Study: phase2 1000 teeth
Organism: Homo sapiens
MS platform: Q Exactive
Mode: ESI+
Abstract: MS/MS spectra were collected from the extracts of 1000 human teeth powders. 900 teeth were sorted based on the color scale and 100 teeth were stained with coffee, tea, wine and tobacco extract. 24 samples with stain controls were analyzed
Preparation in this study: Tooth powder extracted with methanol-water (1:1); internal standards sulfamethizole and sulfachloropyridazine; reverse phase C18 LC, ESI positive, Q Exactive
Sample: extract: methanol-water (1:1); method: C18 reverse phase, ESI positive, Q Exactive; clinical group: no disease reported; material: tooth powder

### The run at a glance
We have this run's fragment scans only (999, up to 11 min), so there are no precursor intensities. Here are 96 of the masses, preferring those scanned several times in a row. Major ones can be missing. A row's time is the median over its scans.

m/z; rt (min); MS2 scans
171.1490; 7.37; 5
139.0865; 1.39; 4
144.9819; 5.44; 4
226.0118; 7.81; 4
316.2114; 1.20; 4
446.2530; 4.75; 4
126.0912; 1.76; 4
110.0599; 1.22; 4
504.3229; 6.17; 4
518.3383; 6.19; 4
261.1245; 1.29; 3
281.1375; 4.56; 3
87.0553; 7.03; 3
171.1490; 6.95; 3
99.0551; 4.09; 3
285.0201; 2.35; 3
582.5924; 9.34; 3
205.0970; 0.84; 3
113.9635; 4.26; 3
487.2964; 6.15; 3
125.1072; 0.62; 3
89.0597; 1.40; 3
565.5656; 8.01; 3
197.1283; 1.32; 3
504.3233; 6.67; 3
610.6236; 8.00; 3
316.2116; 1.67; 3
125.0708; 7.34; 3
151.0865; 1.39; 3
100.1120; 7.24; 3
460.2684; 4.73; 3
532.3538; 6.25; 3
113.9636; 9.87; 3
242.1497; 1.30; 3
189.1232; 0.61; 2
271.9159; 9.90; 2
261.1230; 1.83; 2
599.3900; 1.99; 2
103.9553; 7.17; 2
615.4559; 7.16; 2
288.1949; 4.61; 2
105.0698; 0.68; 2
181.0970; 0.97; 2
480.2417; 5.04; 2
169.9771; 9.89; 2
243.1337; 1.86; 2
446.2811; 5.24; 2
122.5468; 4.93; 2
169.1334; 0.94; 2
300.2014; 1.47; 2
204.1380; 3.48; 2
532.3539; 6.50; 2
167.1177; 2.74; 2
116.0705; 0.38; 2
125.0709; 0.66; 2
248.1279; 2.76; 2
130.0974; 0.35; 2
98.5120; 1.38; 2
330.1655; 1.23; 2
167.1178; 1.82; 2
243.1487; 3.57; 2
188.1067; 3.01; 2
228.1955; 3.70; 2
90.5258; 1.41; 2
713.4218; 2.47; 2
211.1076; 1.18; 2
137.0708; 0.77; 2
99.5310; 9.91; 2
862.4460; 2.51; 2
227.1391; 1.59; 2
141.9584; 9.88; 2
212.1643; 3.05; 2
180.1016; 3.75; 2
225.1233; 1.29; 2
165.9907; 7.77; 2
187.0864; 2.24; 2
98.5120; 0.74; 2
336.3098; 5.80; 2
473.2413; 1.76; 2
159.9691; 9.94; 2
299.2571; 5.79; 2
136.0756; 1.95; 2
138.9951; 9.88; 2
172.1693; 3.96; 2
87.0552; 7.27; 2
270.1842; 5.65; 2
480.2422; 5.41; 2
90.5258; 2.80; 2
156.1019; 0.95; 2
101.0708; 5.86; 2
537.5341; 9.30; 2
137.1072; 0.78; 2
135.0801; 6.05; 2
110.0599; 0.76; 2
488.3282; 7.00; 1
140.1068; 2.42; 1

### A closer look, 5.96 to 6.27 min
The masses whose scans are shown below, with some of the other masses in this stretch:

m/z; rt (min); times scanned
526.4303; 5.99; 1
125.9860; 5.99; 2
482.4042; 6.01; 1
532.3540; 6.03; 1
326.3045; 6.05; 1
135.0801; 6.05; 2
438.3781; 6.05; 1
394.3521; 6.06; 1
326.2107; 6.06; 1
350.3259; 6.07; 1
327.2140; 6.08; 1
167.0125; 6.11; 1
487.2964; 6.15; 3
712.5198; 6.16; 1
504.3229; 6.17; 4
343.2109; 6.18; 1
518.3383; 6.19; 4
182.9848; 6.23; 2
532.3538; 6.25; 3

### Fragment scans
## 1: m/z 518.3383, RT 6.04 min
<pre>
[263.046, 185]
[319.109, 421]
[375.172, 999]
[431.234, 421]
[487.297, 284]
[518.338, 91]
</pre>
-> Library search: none. Tentative formulas, best first: C30H49NO4P+, score 0.38. Mass differences fit CH5N to 487.297.

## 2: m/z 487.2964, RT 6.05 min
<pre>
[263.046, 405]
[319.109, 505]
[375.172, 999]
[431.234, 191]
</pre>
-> Tentatively CC(C)(C)c1cc2c(c(C(C)(C)C)c1)OP(=O)(O)Oc1c(cc(C(C)(C)C)cc1C(C)(C)C)C2 (C29H43O4P, [M+H]+). Estimated probability 0.54.
Structure candidates for C29H43O4P [M+H]+, most likely first:
- CC(C)(C)c1cc2c(c(C(C)(C)C)c1)OP(=O)(O)Oc1c(cc(C(C)(C)C)cc1C(C)(C)C)C2 (0.54)
- CC(C)(C)c1ccc2c(C(C)(C)C)c1Cc1c(C(C)(C)C)ccc(c1C(C)(C)C)OP(=O)(O)O2 (0.04)
- COP1(=O)Oc2c(cc(C(C)(C)C)cc2C(C)(C)C)-c2cc(C(C)(C)C)cc(C(C)(C)C)c2O1 (0.04)
- CC(C)(C)c1cc2c(c(C(C)(C)C)c1)Cc1c(cc(C(C)(C)C)cc1C(C)(C)C)OP(=O)(O)O2 (0.04)
- something else (0.34)
Assigned peaks:
- 263.046 C13H12O4P+
- 319.109 C17H20O4P+
- 375.172 C21H28O4P+
- 431.234 C25H36O4P+ (loss of C4H8)

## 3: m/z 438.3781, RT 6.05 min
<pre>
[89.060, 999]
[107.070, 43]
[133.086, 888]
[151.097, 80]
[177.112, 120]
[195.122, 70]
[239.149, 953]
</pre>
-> Likely formula C23H48O6 ([M+NH4]+, ion C23H52NO6+). Estimated probability 0.89.
Structure candidates for C23H48O6 [M+NH4]+, most likely first:
- 2-[2-[2-[2-(2-tridecoxyethoxy)ethoxy]ethoxy]ethoxy]ethanol, CCCCCCCCCCCCCOCCOCCOCCOCCOCCO (0.20)
- CCCCCCCCCCCC(C)OCCOCCOCCOCCOCCO (in silico) (0.11)
- something else (0.69)
Assigned peaks:
- 107.070 C4H11O3+
- 151.097 C6H15O4+
- 195.122 C8H19O5+
- 239.149 C10H23O6+

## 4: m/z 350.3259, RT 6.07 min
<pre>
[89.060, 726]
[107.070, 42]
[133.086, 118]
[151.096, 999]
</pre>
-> Likely 2-[2-(2-tridecoxyethoxy)ethoxy]ethanol, CCCCCCCCCCCCCOCCOCCOCCO or a close isomer (C19H40O4, [M+NH4]+). Estimated probability 0.73.
Assigned peaks:
- 107.070 C4H11O3+
- 151.096 C6H15O4+

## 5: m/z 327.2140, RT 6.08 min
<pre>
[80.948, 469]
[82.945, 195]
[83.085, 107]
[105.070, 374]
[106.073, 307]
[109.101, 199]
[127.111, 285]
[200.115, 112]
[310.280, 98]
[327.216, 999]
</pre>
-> Tentative composition C21H28NO2+. What was isolated is the M+1 isotope of that ion.

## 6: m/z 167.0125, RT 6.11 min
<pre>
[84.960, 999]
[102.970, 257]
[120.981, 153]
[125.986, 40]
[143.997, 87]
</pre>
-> Reads as inorganic or metal-containing ion. Estimated probability 0.80.

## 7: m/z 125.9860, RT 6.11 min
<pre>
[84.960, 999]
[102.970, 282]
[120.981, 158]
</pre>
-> Likely calcium adduct ion: CaC3H4NO2+. Estimated probability 0.65.

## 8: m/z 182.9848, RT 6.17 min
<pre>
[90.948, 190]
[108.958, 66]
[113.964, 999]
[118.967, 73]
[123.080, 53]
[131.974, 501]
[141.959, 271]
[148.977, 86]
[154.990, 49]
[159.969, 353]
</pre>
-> Reads as inorganic or metal-containing ion. Estimated probability 0.80.

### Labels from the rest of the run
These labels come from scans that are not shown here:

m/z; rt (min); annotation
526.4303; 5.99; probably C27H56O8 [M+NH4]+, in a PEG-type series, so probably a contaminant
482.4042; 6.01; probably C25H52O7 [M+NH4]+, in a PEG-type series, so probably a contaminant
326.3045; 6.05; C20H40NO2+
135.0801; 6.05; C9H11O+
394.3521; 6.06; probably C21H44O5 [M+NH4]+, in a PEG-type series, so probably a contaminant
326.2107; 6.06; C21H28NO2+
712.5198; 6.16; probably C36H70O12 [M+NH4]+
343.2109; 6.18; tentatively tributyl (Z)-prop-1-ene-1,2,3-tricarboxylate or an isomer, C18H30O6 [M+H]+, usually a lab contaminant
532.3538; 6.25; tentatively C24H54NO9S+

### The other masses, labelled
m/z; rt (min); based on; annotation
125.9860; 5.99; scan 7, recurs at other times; probably a calcium adduct ion (perhaps background, or a peak's tail)
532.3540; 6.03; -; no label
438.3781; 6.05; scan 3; probably C23H48O6 [M+NH4]+, in a PEG-type series, so probably a contaminant
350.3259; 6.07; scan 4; likely 2-[2-(2-tridecoxyethoxy)ethoxy]ethanol or an isomer, C19H40O4 [M+NH4]+, usually a lab contaminant
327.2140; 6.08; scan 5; perhaps an isotope peak of C21H28NO2+
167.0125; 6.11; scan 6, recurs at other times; probably an inorganic or metal-containing ion (perhaps background, or a peak's tail)
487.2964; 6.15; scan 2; tentatively CC(C)(C)c1cc2c(c(C(C)(C)C)c1)OP(=O)(O)Oc1c(cc(C(C)(C)C)cc1C(C)(C)C)C2, C29H43O4P [M+H]+, usually a lab contaminant
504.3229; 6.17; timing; probably [M+NH4]+ of the molecule that gives 487.2964 (C29H43O4P), usually a lab contaminant
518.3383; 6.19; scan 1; no label
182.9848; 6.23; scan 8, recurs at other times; probably an inorganic or metal-containing ion (perhaps background, or a peak's tail)

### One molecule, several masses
- At 6.15 min, 2 masses probably come from one molecule, tentatively CC(C)(C)c1cc2c(c(C(C)(C)C)c1)OP(=O)(O)Oc1c(cc(C(C)(C)C)cc1C(C)(C)C)C2 (C29H43O4P), usually a lab contaminant: 487.2964 [M+H]+ and 504.3229 [M+NH4]+.